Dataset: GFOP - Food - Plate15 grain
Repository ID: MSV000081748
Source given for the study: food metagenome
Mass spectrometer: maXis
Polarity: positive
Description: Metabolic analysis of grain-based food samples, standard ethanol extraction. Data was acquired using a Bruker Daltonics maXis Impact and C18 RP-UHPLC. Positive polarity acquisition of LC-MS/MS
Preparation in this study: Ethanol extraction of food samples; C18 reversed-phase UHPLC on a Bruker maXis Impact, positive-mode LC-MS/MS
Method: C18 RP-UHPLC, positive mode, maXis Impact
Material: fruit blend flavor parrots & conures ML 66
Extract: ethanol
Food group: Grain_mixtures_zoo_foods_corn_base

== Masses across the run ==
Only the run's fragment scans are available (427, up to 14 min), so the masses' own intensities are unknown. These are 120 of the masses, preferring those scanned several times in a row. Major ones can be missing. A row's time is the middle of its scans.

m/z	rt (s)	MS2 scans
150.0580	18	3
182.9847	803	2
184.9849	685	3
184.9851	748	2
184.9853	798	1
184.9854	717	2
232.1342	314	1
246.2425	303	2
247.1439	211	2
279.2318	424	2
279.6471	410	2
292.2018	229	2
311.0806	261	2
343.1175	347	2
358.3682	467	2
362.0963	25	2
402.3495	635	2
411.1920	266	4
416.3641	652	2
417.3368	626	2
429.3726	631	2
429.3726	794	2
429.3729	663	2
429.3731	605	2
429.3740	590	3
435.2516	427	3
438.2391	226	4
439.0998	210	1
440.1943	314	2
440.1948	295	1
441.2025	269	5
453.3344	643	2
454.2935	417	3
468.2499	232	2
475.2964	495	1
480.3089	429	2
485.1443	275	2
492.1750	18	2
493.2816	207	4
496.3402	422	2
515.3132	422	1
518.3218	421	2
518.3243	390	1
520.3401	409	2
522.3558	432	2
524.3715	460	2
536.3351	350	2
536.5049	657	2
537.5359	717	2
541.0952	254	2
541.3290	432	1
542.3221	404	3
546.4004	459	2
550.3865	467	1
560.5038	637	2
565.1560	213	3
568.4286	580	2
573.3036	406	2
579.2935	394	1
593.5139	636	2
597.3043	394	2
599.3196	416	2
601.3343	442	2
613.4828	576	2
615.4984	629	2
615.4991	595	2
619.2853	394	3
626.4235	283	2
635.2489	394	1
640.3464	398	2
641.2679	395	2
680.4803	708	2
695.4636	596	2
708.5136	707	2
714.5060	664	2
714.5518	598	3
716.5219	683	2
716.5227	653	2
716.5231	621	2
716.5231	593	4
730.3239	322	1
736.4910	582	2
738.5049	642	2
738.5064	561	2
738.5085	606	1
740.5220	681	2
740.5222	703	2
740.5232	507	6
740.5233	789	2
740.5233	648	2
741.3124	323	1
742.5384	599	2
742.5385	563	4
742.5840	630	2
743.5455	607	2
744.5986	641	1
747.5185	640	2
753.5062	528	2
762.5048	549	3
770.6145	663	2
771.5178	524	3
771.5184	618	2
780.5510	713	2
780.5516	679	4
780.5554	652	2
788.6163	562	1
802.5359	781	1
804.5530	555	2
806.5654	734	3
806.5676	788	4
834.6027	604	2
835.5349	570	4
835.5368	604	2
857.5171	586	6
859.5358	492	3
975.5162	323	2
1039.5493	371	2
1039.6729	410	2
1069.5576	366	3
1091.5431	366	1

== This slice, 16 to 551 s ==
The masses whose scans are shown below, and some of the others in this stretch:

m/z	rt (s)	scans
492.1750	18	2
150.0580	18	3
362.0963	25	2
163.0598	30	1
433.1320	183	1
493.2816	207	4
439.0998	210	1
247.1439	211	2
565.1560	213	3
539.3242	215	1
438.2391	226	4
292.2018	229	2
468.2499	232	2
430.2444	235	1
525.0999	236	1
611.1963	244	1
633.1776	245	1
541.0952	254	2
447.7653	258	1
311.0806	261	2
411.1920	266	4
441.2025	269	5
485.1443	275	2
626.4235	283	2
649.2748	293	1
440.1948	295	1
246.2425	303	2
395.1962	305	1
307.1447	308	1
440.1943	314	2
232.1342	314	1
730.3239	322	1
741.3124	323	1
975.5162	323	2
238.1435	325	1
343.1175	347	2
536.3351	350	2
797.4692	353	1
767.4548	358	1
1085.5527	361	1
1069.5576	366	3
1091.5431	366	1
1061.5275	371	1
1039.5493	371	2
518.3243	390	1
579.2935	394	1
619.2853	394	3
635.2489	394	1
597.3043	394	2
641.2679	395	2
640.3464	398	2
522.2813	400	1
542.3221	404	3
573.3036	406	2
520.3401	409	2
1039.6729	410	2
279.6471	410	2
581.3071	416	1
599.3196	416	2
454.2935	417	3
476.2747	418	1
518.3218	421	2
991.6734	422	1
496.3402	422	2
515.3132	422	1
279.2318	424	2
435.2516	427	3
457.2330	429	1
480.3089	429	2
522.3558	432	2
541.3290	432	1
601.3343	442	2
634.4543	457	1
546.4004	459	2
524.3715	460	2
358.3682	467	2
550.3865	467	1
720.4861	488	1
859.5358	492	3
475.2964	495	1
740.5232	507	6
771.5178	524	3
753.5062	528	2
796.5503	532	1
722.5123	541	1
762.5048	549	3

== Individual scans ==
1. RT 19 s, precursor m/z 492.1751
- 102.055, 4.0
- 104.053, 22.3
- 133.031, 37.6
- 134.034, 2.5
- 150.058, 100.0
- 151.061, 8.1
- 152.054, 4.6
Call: Ion formula probably C17H34NO13S+. This ion alone may not settle the call. Estimated probability 0.52.
Peaks:
104.053 C4H10NS+
133.031 C5H9O2S+
150.058 C5H12NO2S+
152.054 C4H10NO5+

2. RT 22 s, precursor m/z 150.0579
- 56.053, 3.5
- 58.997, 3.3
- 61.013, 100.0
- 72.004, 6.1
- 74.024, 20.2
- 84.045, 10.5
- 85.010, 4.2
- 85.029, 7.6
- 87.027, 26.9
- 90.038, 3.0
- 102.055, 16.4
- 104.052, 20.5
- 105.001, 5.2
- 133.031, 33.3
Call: Best structure, with high confidence: Methionine, CSCCC(N)C(=O)O (C5H11NO2S, [M+H]+). Estimated probability 0.96. Likely class: Carboxylic acids and derivatives.
Peaks:
74.024 C2H4NO2+ loss of C3H8S
84.045 C4H6NO+
85.010 C4H5S+
85.029 C4H5O2+
87.027 C4H7S+ loss of CH5NO2
102.055 C4H8NO2+ loss of CH4S
104.052 C4H10NS+ loss of CH2O2
105.001 C3H5O2S+ loss of C2H7N
133.031 C5H9O2S+ loss of NH3
Chance of each structure for C5H11NO2S [M+H]+:
Methionine, CSCCC(N)C(=O)O: 0.96
none of these: 0.04

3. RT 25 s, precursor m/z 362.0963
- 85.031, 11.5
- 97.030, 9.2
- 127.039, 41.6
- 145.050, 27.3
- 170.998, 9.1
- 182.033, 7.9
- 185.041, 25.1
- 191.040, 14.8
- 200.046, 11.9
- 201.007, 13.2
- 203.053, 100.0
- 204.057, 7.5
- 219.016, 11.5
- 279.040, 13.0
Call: By mass alone: 127.039 C6H7O3+.

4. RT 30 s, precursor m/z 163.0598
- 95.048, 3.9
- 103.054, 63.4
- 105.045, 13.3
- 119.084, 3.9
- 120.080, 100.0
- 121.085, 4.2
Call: No annotation.

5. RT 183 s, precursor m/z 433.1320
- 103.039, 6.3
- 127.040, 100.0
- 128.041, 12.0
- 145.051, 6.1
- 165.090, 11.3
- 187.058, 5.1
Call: Ion formula probably C18H25O12+. This scan alone may not settle the call. Estimated probability 0.68.
Peaks:
103.039 C4H7O3+
127.040 C6H7O3+
Chance of each structure for C18H24O12 [M+H]+:
Licoagroside B, Cc1occc(=O)c1OC1OC(COC(=O)CC(C)(O)CC(=O)O)C(O)C(O)C1O: 0.11
none of these: 0.89

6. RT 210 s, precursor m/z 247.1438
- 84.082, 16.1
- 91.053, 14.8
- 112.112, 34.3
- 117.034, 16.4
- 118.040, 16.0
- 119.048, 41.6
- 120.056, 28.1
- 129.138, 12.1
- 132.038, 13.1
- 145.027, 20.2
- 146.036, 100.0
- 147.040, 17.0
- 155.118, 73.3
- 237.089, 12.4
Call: Ranked ion formulas (unconfirmed): C14H19N2O2+, score 0.75. If C14H19N2O2+: assigned ions: 155.118 C8H15N2O+, 119.048 C8H7O+, 117.034 C8H5O+, 112.112 C7H14N+, 91.053 C7H7+.

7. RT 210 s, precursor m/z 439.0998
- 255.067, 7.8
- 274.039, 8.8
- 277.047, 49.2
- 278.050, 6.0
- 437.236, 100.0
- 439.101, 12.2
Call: The ion is C21H20NaO9+. Much of the strong signal is not assigned to this ion.

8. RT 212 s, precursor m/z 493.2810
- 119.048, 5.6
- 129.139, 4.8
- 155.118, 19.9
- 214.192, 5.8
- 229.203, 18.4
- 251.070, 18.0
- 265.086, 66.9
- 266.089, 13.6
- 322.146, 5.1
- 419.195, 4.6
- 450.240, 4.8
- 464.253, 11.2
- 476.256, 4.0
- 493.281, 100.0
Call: Tentatively O=C1C2c3cc(ccc3OC2c2ccc(O)cc2)C2CC(O)=NCCCN1CCCCNCCCN2 or a related isomer (C28H36N4O4, [M+H]+). Estimated probability 0.51.
Peaks:
119.048 C8H7O+
129.139 C7H17N2+
155.118 C8H15N2O+
214.192 C11H24N3O+
229.203 C11H25N4O+
251.070 C16H11O3+
265.086 C17H13O3+
419.195 C25H27N2O4+ loss of C3H10N2
450.240 C26H32N3O4+ loss of C2H5N
464.253 C27H34N3O4+ loss of CH3N
493.281 C28H37N4O4+ (precursor)
Chance of each structure for C28H36N4O4 [M+H]+:
O=C1C2c3cc(ccc3OC2c2ccc(O)cc2)C2CC(O)=NCCCN1CCCCNCCCN2: 0.35
O=C1CC2NCCCNCCCCN(CCCN1)C(=O)C=Cc1ccc(O)c(c1)Oc1ccc2cc1: 0.12
O=C1CC2NCCCNCCCCN(CCCN1)C(=O)C1c3c(cccc32)OC1c1ccc(O)cc1: 0.11
O=C1CC2NCCCCNCCCN(CCCN1)C(=O)C1c3cc2ccc3OC1c1ccc(O)cc1: 0.06
none of these: 0.36

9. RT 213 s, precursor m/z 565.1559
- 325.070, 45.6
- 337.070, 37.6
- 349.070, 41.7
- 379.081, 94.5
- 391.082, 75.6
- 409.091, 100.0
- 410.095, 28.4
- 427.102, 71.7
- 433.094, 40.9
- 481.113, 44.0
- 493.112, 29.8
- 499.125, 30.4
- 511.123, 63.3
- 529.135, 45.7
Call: The ion is C26H29O14+. Estimated probability 1.00. Likely class: Flavonoids.
Peaks:
325.070 C18H13O6+
337.070 C19H13O6+
427.102 C22H19O9+ loss of C4H10O5
481.113 C25H21O10+
493.112 C26H21O10+
499.125 C25H23O11+
511.123 C26H23O11+ loss of 3 H2O
529.135 C26H25O12+ loss of 2 H2O

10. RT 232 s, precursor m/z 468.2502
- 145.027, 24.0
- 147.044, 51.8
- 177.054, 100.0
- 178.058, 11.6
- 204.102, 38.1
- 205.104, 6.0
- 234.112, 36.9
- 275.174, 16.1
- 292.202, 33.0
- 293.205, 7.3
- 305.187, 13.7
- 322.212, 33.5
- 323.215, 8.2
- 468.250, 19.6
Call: Tentatively COc1cc(C=CC(=O)NCCCCN(CCCN)C(=O)C=Cc2ccc(O)cc2)ccc1O or a related isomer (C26H33N3O5, [M+H]+). Estimated probability 0.53. Likely class: Cinnamic acids and derivatives.
Peaks:
145.027 C9H5O2+
147.044 C9H7O2+
177.054 C10H9O3+
204.102 C12H14NO2+
234.112 C13H16NO3+
275.174 C16H23N2O2+ loss of C10H11NO3
292.202 C16H26N3O2+ loss of C10H8O3
305.187 C17H25N2O3+ loss of C9H9NO2
322.212 C17H28N3O3+ loss of C9H6O2
468.250 C26H34N3O5+ (precursor)
Chance of each structure for C26H33N3O5 [M+H]+:
COc1cc(C=CC(=O)NCCCCN(CCCN)C(=O)C=Cc2ccc(O)cc2)ccc1O: 0.12
COc1cc(C=CC(=O)NCCCCNCCCNC(=O)C=Cc2ccc(O)cc2)ccc1O: 0.11
COc1cc(C=CC(=O)N(CCCCN)CCCNC(=O)C=Cc2ccc(O)cc2)ccc1O: 0.10
COc1cc(C=CC(=O)NCCCNCCCCNC(=O)C=Cc2ccc(O)cc2)ccc1O: 0.05
none of these: 0.62

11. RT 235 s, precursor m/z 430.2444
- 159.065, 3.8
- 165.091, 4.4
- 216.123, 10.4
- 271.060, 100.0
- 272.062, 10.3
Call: The ion is C21H36NO8+. This scan alone may not settle the call. Much of the strong signal is not assigned to this ion.

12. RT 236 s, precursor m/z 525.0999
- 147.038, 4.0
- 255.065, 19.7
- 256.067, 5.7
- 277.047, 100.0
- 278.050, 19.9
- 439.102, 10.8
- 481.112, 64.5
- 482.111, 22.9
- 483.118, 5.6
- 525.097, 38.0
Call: [M+Na]+ of C24H22O12; probably Malonyldaidzin, O=C(O)CC(=O)OCC1OC(Oc2ccc3c(=O)c(-c4ccc(O)cc4)coc3c2)C(O)C(O)C1O or a near isomer. Estimated probability 0.83.
Peaks:
255.065 C15H11O4+
277.047 C15H10NaO4+
439.102 C23H19O9+ loss of CH3NaO3
481.112 C23H22NaO10+ loss of CO2
525.097 C24H22NaO12+ (precursor)
Chance of each structure for C24H22O12 [M+Na]+:
Malonyldaidzin, O=C(O)CC(=O)OCC1OC(Oc2ccc3c(=O)c(-c4ccc(O)cc4)coc3c2)C(O)C(O)C1O: 0.43
O=C(O)CC(=O)OCC1OC(Oc2cc(O)c3c(=O)c(-c4ccccc4)coc3c2)C(O)C(O)C1O: 0.07
none of these: 0.50

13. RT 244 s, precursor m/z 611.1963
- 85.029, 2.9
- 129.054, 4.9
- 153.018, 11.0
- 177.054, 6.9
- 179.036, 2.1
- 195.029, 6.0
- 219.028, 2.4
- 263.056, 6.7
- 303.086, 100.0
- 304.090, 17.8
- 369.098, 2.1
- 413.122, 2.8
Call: Tentatively Hesperidin, COc1ccc(C2CC(=O)c3c(O)cc(OC4OC(COC5OC(C)C(O)C(O)C5O)C(O)C(O)C4O)cc3O2)cc1O or a related isomer (C28H34O15, [M+H]+). Estimated probability 0.52. Likely class: Flavonoids.
Peaks:
129.054 C6H9O3+
153.018 C7H5O4+
177.054 C10H9O3+
195.029 C9H7O5+
263.056 C13H11O6+
303.086 C16H15O6+

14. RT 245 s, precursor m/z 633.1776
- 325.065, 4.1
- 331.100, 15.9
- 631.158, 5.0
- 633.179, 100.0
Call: Comes out with scan 13, and the two masses fit one molecule, C28H34O15, as [M+H]+ there and [M+Na]+ here. [M+Na]+ of C28H34O15; probably Hesperidin, COc1ccc(C2CC(=O)c3c(O)cc(OC4OC(COC5OC(C)C(O)C(O)C5O)C(O)C(O)C4O)cc3O2)cc1O or a near isomer. Estimated probability 0.81.
Chance of each structure for C28H34O15 [M+Na]+:
Hesperidin, COc1ccc(C2CC(=O)c3c(O)cc(OC4OC(COC5OC(C)C(O)C(O)C5O)C(O)C(O)C4O)cc3O2)cc1O: 0.38
Neohesperidin, COc1ccc(C2CC(=O)c3c(O)cc(OC4OC(CO)C(O)C(O)C4OC4OC(C)C(O)C(O)C4O)cc3O2)cc1O: 0.07
COc1ccc(C2CC(=O)c3c(O)cc(O)cc3O2)cc1OC1OC(COC2OC(C)C(O)C(O)C2O)C(O)C(O)C1O: 0.05
Clematin, COc1cc(C2CC(=O)c3c(O)cc(OC4OC(COC5OC(C)C(O)C(O)C5O)C(O)C(O)C4O)cc3O2)ccc1O: 0.04
none of these: 0.46

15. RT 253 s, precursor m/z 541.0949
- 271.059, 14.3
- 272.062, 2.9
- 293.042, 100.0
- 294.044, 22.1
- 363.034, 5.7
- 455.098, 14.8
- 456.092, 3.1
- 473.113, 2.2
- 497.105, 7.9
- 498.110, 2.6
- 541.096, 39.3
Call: [M+Na]+ of C24H22O13; probably Malonylgenistin, O=C(O)CC(=O)OCC1OC(Oc2cc(O)c3c(=O)c(-c4ccc(O)cc4)coc3c2)C(O)C(O)C1O or a near isomer. Estimated probability 0.75.
Peaks:
271.059 C15H11O5+
293.042 C15H10NaO5+
363.034 C16H11O10+ loss of C8H11NaO3
455.098 C23H19O10+ loss of CH3NaO3
497.105 C23H22NaO11+ loss of CO2
541.096 C24H22NaO13+ (precursor)
Chance of each structure for C24H22O13 [M+Na]+:
Malonylgenistin, O=C(O)CC(=O)OCC1OC(Oc2cc(O)c3c(=O)c(-c4ccc(O)cc4)coc3c2)C(O)C(O)C1O: 0.23
O=C(O)CC(=O)OCC1OC(Oc2cc(O)c3c(=O)cc(-c4ccc(O)cc4)oc3c2)C(O)C(O)C1O: 0.16
none of these: 0.61

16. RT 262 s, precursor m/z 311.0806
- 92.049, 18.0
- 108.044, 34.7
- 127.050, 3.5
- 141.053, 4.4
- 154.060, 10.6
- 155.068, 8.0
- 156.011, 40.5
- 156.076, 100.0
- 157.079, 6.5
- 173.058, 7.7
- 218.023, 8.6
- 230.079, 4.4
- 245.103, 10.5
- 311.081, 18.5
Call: Likely Sulfadimethoxine, COc1cc(NS(=O)(=O)c2ccc(N)cc2)nc(OC)n1 (C12H14N4O4S, [M+H]+). Estimated probability 0.79.
Peaks:
92.049 C6H6N+ (piece *c1ccc(N)cc1)
108.044 C6H6NO+
154.060 C6H8N3O2+ (piece *Nc1cc(OC)nc(OC)n1)
156.011 C6H6NO2S+ (piece *S(=O)(=O)c1ccc(N)cc1)
156.076 C6H10N3O2+ (piece *Nc1cc(OC)nc(OC)n1)
218.023 C6H8N3O4S+ (piece *S(=O)(=O)Nc1cc(OC)nc(OC)n1)
245.103 C12H13N4O2+ loss of H2O2S
311.081 C12H15N4O4S+ (precursor)
Chance of each structure for C12H14N4O4S [M+H]+:
Sulfadimethoxine, COc1cc(NS(=O)(=O)c2ccc(N)cc2)nc(OC)n1: 0.79
sulphamoprine, COc1cc(OC)nc(NS(=O)(=O)c2ccc(N)cc2)n1: 0.09
Sulfadoxine, COc1ncnc(NS(=O)(=O)c2ccc(N)cc2)c1OC: 0.05
none of these: 0.07

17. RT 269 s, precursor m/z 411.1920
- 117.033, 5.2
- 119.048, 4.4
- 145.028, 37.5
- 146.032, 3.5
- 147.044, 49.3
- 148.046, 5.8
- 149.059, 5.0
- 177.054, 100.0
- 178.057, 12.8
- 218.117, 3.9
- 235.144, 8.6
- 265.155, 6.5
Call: Likely COc1cc(C=CC(=O)NCCCCNC(=O)C=Cc2ccc(O)cc2)ccc1O (C23H26N2O5, [M+H]+). Estimated probability 0.72. Likely class: Cinnamic acids and derivatives.
Peaks:
117.033 C8H5O+
119.048 C8H7O+ (piece *C=Cc1ccc(O)cc1)
145.028 C9H5O2+
147.044 C9H7O2+ coumaroyl acylium
149.059 C9H9O2+
177.054 C10H9O3+ feruloyl acylium
235.144 C13H19N2O2+ (piece *NCCCCNC(=O)C=Cc1ccc(O)cc1)
265.155 C14H21N2O3+ loss of C9H6O2
Chance of each structure for C23H26N2O5 [M+H]+:
COc1cc(C=CC(=O)NCCCCNC(=O)C=Cc2ccc(O)cc2)ccc1O: 0.72
Coumaroyl feruloylputrescine, COc1cc(C=CC(=O)N(CCCCN)C(=O)C=Cc2ccc(O)cc2)ccc1O: 0.04
none of these: 0.24

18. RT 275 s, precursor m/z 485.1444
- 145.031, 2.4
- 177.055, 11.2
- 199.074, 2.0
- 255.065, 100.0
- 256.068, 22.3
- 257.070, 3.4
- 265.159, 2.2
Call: Ion formula probably C25H25O10+. Estimated probability 0.82. Likely class: Isoflavonoids.
Peaks:
177.055 C10H9O3+
255.065 C15H11O4+

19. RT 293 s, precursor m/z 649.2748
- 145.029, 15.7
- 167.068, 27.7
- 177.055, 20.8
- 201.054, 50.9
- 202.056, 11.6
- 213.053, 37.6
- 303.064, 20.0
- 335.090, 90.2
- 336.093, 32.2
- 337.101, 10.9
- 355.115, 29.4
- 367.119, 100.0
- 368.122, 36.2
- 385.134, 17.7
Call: Ion C35H41N2O10+, likely [M+H]+ of C35H40N2O10; structure open. Estimated probability 0.85.
Peaks:
145.029 C9H5O2+
177.055 C10H9O3+
201.054 C12H9O3+
213.053 C13H9O3+
303.064 C19H11O4+
335.090 C20H15O5+
355.115 C15H19N2O8+
367.119 C24H17NO3+•
385.134 C17H23NO9+•
Chance of each structure for C35H40N2O10 [M+H]+:
COc1cc(C=CC(=O)NCCCCNC(=O)C=Cc2cc(OC)c3c(c2)C(CO)C(c2cc(OC)c(O)c(OC)c2)O3)ccc1O (in silico): 0.10
none of these: 0.90

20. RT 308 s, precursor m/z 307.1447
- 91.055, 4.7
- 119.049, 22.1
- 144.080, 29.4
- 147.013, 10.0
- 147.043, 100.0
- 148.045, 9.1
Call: [M+H]+ of C19H18N2O2; best candidate, uncertain: O=C(C=Cc1ccc(O)cc1)NCCc1c[nH]c2ccccc12. Estimated probability 0.57. Likely class: Indoles and derivatives.
Peaks:
91.055 C7H7+
119.049 C8H7O+ loss of C11H12N2O
144.080 C10H10N+ loss of C9H9NO2
147.043 C9H7O2+ loss of C10H12N2
Chance of each structure for C19H18N2O2 [M+H]+:
O=C(C=Cc1ccc(O)cc1)NCCc1c[nH]c2ccccc12: 0.57
O=C(C=Cc1ccc(O)cc1)NCCc1cc2ccccc2[nH]1: 0.03
none of these: 0.40

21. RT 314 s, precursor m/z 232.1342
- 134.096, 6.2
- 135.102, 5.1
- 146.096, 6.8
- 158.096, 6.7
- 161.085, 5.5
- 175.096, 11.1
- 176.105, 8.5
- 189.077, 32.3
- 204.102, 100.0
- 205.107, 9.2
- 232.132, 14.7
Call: Ion formula probably C14H18NO2+. This scan alone may not settle the call. Estimated probability 0.88.
Peaks:
134.096 C9H12N+ loss of C5H6O2
146.096 C10H12N+ loss of C4H6O2
158.096 C11H12N+ loss of C3H6O2
189.077 C11H11NO2+•
204.102 C12H14NO2+ loss of C2H4
232.132 C14H18NO2+ (precursor)
Chance of each structure for C14H17NO2 [M+H]+:
6-ethoxy-2,2,4-trimethylquinolin-8-one, CCOC1=CC(=O)C2=NC(C)(C)C=C(C)C2=C1: 0.14
none of these: 0.86

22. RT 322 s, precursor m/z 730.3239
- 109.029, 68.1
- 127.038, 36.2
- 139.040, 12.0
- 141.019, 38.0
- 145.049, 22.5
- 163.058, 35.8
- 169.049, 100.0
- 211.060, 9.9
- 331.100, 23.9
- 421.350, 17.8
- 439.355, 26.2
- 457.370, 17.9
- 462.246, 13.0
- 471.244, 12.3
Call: By mass alone: 109.029 C6H5O2+.

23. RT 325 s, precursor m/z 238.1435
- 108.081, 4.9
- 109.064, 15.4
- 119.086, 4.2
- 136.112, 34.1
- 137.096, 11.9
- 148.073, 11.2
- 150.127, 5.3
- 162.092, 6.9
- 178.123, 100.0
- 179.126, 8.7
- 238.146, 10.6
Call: Ion C13H20NO3+, likely [M+H]+ of C13H19NO3; structure open. Estimated probability 0.86.
Peaks:
108.081 C7H10N+ loss of C6H10O3
109.064 C7H9O+ loss of C6H11NO2
136.112 C9H14N+ loss of C4H6O3
137.096 C9H13O+ loss of C4H7NO2
150.127 C10H16N+ loss of C3H4O3
162.092 C10H12NO+ loss of C3H8O2
178.123 C11H16NO+ loss of C2H4O2

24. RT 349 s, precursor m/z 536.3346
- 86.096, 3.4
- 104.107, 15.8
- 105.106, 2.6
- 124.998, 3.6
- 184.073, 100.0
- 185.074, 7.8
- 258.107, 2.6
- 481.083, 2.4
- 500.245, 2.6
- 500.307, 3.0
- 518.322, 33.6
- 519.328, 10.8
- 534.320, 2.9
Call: Ion C26H51NO8P+, likely [M+H]+ of C26H50NO8P; structure open. Estimated probability 0.80. Likely class: Glycerophospholipids.
Peaks:
104.107 C5H14NO+
184.073 C5H15NO4P+
518.322 C26H49NO7P+ loss of H2O

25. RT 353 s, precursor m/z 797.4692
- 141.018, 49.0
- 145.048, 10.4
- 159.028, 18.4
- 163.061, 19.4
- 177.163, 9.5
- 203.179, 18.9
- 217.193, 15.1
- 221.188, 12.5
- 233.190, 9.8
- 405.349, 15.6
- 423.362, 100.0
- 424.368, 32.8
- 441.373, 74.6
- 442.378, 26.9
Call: Tentatively Soyasaponin III, CC1(C)CC(O)C2(C)CCC3(C)C(=CCC4C5(C)CCC(OC6OC(C(=O)O)C(O)C(O)C6OC6OC(CO)C(O)C(O)C6O)C(C)(CO)C5CCC43C)C2C1 or a related isomer (C42H68O14, [M+H]+). Estimated probability 0.69. Likely class: Prenol lipids.
Peaks:
141.018 C6H5O4+
145.048 C6H9O4+
159.028 C6H7O5+
163.061 C6H11O5+
177.163 C13H21+
203.179 C15H23+
221.188 C15H25O+
233.190 C16H25O+
405.349 C30H45+
423.362 C30H47O+
441.373 C30H49O2+

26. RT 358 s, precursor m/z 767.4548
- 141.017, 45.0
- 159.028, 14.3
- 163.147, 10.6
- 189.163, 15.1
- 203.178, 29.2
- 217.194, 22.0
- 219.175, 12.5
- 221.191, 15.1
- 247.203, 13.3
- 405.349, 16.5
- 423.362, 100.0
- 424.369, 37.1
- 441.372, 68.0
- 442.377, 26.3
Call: [M+H]+ of C41H66O13; probably Soyasaponin IV, CC1(C)CC(O)C2(C)CCC3(C)C(=CCC4C5(C)CCC(OC6OC(C(=O)O)C(O)C(O)C6OC6OCC(O)C(O)C6O)C(C)(CO)C5CCC43C)C2C1 or a near isomer. Estimated probability 0.83.
Peaks:
141.017 C6H5O4+
159.028 C6H7O5+
163.147 C12H19+
189.163 C14H21+
217.194 C16H25+
219.175 C15H23O+
221.191 C15H25O+
405.349 C30H45+
423.362 C30H47O+
424.369 C30H48O+•
441.372 C30H49O2+
Chance of each structure for C41H66O13 [M+H]+:
Soyasaponin IV, CC1(C)CC(O)C2(C)CCC3(C)C(=CCC4C5(C)CCC(OC6OC(C(=O)O)C(O)C(O)C6OC6OCC(O)C(O)C6O)C(C)(CO)C5CCC43C)C2C1: 0.30
CC1(C)CC(O)C2(C)CCC3(C)C(=CCC4C5(C)CCC(OC6OC(C(=O)O)C(O)C(O)C6OC6OC(CO)C(O)C6O)C(C)(CO)C5CCC43C)C2C1: 0.05
none of these: 0.65

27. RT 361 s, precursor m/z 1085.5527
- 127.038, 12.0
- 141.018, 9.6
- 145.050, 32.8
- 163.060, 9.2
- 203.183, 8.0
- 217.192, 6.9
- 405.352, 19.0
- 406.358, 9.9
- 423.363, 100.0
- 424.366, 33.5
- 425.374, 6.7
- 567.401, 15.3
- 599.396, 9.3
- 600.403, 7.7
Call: Tentatively CC1=C(O)C(=O)CC(OC2CC(C)(C)CC3C4=CCC5C6(C)CCC(OC7OC(C(=O)O)C(O)C(O)C7OC7OC(CO)C(O)C(O)C7OC7OC(CO)C(O)C(O)C7O)C(C)(CO)C6CCC5(C)C4(C)CCC23C)O1 or a related isomer (C54H84O22, [M+H]+). Estimated probability 0.69. Likely class: Prenol lipids.
Peaks:
127.038 C6H7O3+
141.018 C6H5O4+
145.050 C6H9O4+
163.060 C6H11O5+
405.352 C30H45+
423.363 C30H47O+

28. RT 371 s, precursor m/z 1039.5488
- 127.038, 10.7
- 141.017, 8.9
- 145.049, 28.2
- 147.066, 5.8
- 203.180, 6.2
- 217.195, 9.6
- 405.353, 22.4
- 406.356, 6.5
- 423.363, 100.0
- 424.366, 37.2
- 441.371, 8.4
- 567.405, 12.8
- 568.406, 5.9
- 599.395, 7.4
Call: [M+H]+ of C53H82O20; probably 3-Rha(1-2)Ara(1-2)GluA-22-DDMP Soyasaponenol B (NMR), CC1=C(O)C(=O)CC(OC2CC(C)(C)CC3C4=CCC5C6(C)CCC(OC7OC(C(=O)O)C(O)C(O)C7OC7OCC(O)C(O)C7OC7OC(C)C(O)C(O)C7O)C(C)(CO)C6CCC5(C)C4(C)CCC23C)O1 or a near isomer. Estimated probability 0.80. Likely class: Organooxygen compounds.
Peaks:
127.038 C6H7O3+
141.017 C6H5O4+
145.049 C6H9O4+
217.195 C16H25+
423.363 C30H47O+
441.371 C30H49O2+
599.395 C36H55O7+

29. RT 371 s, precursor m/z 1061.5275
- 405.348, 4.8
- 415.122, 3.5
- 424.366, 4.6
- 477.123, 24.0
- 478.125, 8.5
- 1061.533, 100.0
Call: Appears at about the same time as scan 28, and the two masses fit one molecule, C53H82O20, as [M+H]+ there and [M+Na]+ here. [M+Na]+ of C53H82O20; probably 3-Rha(1-2)Ara(1-2)GluA-22-DDMP Soyasaponenol B (NMR), CC1=C(O)C(=O)CC(OC2CC(C)(C)CC3C4=CCC5C6(C)CCC(OC7OC(C(=O)O)C(O)C(O)C7OC7OCC(O)C(O)C7OC7OC(C)C(O)C(O)C7O)C(C)(CO)C6CCC5(C)C4(C)CCC23C)O1 or a near isomer. Estimated probability 0.75. Likely class: Organooxygen compounds. This ion alone may not settle the call.
Peaks:
424.366 C28H49NaO+•
1061.533 C53H82NaO20+ (precursor)

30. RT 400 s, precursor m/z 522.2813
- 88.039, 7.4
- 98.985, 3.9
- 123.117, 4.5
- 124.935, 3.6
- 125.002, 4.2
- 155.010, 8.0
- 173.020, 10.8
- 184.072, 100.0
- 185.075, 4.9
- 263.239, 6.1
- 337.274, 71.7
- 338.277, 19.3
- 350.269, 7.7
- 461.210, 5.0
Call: Tentatively the lipid LPS 18:2 (C24H44NO9P, [M+H]+). Estimated probability 0.66.
Peaks:
88.039 C3H6NO2+
123.117 C9H15+
155.010 C3H8O5P+
173.020 C3H10O6P+
184.072 C5H15NO4P+
337.274 C21H37O3+ loss of C3H8NO6P
350.269 C21H36NO3+ loss of C3H9O6P

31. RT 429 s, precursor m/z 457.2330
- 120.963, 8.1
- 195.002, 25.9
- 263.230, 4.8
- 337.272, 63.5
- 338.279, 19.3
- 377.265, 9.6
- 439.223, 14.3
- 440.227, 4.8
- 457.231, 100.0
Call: Tentatively the lipid LPA 18:2 (C21H39O7P, [M+Na]+). Estimated probability 0.54.
Peaks:
195.002 C3H9NaO6P+
337.272 C19H38NaO3+ loss of C2HO4P
377.265 C21H38NaO4+ loss of HPO3
439.223 C21H37NaO6P+ loss of H2O
457.231 C21H39NaO7P+ (precursor)

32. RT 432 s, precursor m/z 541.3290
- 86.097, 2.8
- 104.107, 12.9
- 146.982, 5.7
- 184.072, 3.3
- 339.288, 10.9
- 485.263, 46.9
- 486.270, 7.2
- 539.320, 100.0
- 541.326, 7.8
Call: Neutral losses: C4H8 to 485.263. By mass alone: 104.107 C5H14NO+.

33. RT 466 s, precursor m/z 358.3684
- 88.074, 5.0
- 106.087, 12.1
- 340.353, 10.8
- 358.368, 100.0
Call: The ion is C22H48NO2+. This scan alone may not settle the call.

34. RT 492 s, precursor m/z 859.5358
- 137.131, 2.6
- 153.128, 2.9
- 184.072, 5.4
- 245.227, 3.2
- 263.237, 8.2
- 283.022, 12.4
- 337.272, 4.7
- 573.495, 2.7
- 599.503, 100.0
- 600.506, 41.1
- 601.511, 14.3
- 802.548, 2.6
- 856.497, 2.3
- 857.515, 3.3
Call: Tentatively the lipid PI 36:4 (C45H79O13P, [M+H]+). Estimated probability 0.60.
Peaks:
263.237 C18H31O+
283.022 C8H12O9P+
337.272 C21H37O3+
599.503 C39H67O4+

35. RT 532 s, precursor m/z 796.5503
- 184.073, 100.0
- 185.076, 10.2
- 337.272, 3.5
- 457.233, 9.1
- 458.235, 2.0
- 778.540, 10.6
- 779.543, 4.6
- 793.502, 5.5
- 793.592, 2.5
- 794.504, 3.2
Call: Likely the lipid PC 36:5;O (C44H78NO9P, [M+H]+). Estimated probability 0.86.
Peaks:
184.073 C5H15NO4P+
457.233 C23H38O7P+
778.540 C44H77NO8P+ loss of H2O

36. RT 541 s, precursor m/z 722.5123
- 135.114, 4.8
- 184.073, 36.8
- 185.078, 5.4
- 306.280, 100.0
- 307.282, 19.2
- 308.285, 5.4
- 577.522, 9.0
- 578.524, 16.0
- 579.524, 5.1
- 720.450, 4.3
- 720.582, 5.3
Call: Ion formula probably C41H73NO7P+. This ion alone may not settle the call. Estimated probability 0.82.
Peaks:
184.073 C5H15NO4P+
306.280 C20H36NO+

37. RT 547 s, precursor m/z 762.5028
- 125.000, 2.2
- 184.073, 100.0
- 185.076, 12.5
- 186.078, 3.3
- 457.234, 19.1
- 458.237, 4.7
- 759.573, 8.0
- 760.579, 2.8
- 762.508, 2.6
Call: The ion is C41H74NNaO8P+. Estimated probability 0.93. Likely class: Glycerophospholipids.

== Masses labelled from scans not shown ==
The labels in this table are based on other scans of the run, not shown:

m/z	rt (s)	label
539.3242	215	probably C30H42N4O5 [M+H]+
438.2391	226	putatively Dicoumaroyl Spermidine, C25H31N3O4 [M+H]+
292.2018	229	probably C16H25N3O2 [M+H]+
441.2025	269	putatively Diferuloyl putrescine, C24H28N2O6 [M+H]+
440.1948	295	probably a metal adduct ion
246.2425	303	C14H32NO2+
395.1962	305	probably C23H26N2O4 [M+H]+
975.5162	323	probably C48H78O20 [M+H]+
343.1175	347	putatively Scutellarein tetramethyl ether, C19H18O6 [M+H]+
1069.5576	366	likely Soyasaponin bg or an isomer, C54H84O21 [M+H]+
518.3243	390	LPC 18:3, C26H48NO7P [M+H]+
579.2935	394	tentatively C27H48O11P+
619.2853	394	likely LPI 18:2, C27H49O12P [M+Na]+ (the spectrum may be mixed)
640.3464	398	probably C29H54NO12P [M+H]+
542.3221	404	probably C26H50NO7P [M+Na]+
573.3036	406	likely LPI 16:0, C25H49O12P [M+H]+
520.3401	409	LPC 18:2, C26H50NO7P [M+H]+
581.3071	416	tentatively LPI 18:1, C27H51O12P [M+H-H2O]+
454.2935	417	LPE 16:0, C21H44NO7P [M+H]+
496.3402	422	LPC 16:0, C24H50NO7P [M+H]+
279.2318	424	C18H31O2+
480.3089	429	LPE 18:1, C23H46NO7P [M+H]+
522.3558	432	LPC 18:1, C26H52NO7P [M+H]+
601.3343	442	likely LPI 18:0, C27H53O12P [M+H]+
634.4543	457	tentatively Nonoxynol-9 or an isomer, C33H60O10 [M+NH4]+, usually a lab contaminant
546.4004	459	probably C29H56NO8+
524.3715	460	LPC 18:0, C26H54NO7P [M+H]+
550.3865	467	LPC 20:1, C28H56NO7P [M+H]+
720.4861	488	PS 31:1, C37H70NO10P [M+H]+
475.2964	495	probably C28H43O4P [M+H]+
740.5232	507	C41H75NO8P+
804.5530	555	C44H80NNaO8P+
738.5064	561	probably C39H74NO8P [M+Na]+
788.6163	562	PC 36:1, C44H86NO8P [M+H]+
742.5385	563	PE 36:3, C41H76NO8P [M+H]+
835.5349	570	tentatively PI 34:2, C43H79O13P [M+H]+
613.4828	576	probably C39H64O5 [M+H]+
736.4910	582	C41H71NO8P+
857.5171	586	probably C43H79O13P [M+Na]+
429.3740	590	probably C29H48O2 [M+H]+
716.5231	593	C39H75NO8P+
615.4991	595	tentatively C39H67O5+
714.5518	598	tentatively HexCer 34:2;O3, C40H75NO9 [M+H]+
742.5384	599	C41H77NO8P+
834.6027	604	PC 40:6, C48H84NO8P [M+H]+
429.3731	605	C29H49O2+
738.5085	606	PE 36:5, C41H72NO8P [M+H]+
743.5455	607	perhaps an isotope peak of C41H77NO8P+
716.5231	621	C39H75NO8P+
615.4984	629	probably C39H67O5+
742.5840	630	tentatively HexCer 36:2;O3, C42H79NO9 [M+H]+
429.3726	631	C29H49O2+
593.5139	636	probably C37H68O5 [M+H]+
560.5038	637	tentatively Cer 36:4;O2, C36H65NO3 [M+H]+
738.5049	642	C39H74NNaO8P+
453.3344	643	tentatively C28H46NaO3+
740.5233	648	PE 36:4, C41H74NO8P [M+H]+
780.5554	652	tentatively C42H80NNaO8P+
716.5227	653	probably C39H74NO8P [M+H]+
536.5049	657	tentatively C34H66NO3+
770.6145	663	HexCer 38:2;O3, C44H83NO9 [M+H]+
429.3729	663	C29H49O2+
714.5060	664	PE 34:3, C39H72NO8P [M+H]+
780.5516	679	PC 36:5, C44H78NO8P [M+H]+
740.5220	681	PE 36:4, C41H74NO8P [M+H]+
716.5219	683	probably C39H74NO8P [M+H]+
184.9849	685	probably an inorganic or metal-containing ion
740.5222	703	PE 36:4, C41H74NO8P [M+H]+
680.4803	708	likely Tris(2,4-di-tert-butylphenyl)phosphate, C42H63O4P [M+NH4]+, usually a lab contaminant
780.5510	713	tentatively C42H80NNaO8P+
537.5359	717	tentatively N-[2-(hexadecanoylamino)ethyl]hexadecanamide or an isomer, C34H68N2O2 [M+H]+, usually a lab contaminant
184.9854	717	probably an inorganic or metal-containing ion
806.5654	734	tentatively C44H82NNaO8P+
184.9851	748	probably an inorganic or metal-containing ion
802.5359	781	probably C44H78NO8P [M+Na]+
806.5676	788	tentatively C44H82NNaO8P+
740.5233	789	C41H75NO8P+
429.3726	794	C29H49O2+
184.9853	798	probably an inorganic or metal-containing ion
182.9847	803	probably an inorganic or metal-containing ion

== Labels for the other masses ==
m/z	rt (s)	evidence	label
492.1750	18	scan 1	tentatively C17H34NO13S+
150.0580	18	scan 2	Methionine, C5H11NO2S [M+H]+
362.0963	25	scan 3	not assigned
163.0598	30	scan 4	not assigned
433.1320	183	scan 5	tentatively C18H25O12+
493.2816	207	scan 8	tentatively O=C1C2c3cc(ccc3OC2c2ccc(O)cc2)C2CC(O)=NCCCN1CCCCNCCCN2 or an isomer, C28H36N4O4 [M+H]+
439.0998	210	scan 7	probably C21H20NaO9+ (the spectrum may be mixed)
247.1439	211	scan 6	not assigned
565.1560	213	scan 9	C26H29O14+
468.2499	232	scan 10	tentatively COc1cc(C=CC(=O)NCCCCN(CCCN)C(=O)C=Cc2ccc(O)cc2)ccc1O or an isomer, C26H33N3O5 [M+H]+
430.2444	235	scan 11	probably C21H36NO8+ (the spectrum may be mixed)
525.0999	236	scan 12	likely Malonyldaidzin or an isomer, C24H22O12 [M+Na]+
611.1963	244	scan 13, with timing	probably [M+H]+ of the molecule that gives 633.1776 (likely Hesperidin or an isomer)
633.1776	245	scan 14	likely Hesperidin or an isomer, C28H34O15 [M+Na]+
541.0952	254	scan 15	likely Malonylgenistin or an isomer, C24H22O13 [M+Na]+
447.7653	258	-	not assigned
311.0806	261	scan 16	likely Sulfadimethoxine, C12H14N4O4S [M+H]+, often an added standard
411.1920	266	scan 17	likely COc1cc(C=CC(=O)NCCCCNC(=O)C=Cc2ccc(O)cc2)ccc1O, C23H26N2O5 [M+H]+
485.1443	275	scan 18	tentatively C25H25O10+
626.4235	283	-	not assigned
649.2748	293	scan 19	probably C35H40N2O10 [M+H]+
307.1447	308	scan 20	tentatively O=C(C=Cc1ccc(O)cc1)NCCc1c[nH]c2ccccc12, C19H18N2O2 [M+H]+
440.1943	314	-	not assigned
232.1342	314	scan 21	tentatively C14H18NO2+
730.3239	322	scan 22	not assigned
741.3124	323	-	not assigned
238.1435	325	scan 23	probably C13H19NO3 [M+H]+
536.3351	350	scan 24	probably C26H50NO8P [M+H]+
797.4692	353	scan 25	tentatively Soyasaponin III or an isomer, C42H68O14 [M+H]+
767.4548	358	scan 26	likely Soyasaponin IV or an isomer, C41H66O13 [M+H]+
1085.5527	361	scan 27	tentatively CC1=C(O)C(=O)CC(OC2CC(C)(C)CC3C4=CCC5C6(C)CCC(OC7OC(C(=O)O)C(O)C(O)C7OC7OC(CO)C(O)C(O)C7OC7OC(CO)C(O)C(O)C7O)C(C)(CO)C6CCC5(C)C4(C)CCC23C)O1 or an isomer, C54H84O22 [M+H]+
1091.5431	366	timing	probably [M+Na]+ of the molecule that gives 1069.5576 (likely Soyasaponin bg or an isomer)
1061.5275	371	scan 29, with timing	probably [M+Na]+ of the molecule that gives 1039.5493 (C53H82O20)
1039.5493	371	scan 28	likely 3-Rha(1-2)Ara(1-2)GluA-22-DDMP Soyasaponenol B (NMR) or an isomer, C53H82O20 [M+H]+
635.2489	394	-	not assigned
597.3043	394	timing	probably [M+H]+ of the molecule that gives 619.2853 (likely LPI 18:2)
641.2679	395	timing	probably [M+2Na-H]+ of the molecule that gives 619.2853 (likely LPI 18:2)
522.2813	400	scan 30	tentatively LPS 18:2, C24H44NO9P [M+H]+
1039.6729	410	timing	probably [2M+H]+ of the molecule that gives 520.3401 (LPC 18:2)
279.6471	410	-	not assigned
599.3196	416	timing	probably [M+H]+ of the molecule that gives 581.3071 (tentatively LPI 18:1)
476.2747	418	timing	probably [M+Na]+ of the molecule that gives 454.2935 (LPE 16:0)
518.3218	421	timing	probably [M+Na]+ of the molecule that gives 496.3402 (LPC 16:0)
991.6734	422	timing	probably [2M+H]+ of the molecule that gives 496.3402 (LPC 16:0)
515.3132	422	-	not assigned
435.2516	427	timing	probably [M+H]+ of the molecule that gives 457.2330 (tentatively LPA 18:2)
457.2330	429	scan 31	tentatively LPA 18:2, C21H39O7P [M+Na]+
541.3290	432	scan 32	not assigned
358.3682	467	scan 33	probably C22H48NO2+
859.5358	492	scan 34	tentatively PI 36:4, C45H79O13P [M+H]+
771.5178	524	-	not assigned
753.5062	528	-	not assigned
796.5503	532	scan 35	likely PC 36:5;O, C44H78NO9P [M+H]+
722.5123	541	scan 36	tentatively C41H73NO7P+
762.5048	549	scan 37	C41H74NNaO8P+
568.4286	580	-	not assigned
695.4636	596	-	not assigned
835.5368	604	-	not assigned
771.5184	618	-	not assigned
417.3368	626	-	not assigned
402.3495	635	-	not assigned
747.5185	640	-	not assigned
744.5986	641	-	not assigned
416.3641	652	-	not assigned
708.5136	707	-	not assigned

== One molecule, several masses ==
- At 245 s, 2 masses probably come from one molecule, likely Hesperidin or an isomer (C28H34O15): 633.1776 [M+Na]+ and 611.1963 [M+H]+.
- At 366 s, 2 masses probably come from one molecule, likely Soyasaponin bg or an isomer (C54H84O21): 1069.5576 [M+H]+ and 1091.5431 [M+Na]+.
- At 371 s, 2 masses probably come from one molecule, likely 3-Rha(1-2)Ara(1-2)GluA-22-DDMP Soyasaponenol B (NMR) or an isomer (C53H82O20): 1039.5493 [M+H]+ and 1061.5275 [M+Na]+.
- At 394 s, 3 masses probably come from one molecule, likely LPI 18:2 (C27H49O12P): 619.2853 [M+Na]+, 597.3043 [M+H]+ and 641.2679 [M+2Na-H]+.
- At 409 s, 2 masses probably come from one molecule, LPC 18:2 (C26H50NO7P): 520.3401 [M+H]+ and 1039.6729 [2M+H]+.
- At 416 s, 2 masses probably come from one molecule, tentatively LPI 18:1 (C27H51O12P): 581.3071 [M+H-H2O]+ and 599.3196 [M+H]+.
- At 417 s, 2 masses probably come from one molecule, LPE 16:0 (C21H44NO7P): 454.2935 [M+H]+ and 476.2747 [M+Na]+.
- At 422 s, 3 masses probably come from one molecule, LPC 16:0 (C24H50NO7P): 496.3402 [M+H]+, 518.3218 [M+Na]+ and 991.6734 [2M+H]+.
- At 429 s, 2 masses probably come from one molecule, tentatively LPA 18:2 (C21H39O7P): 457.2330 [M+Na]+ and 435.2516 [M+H]+.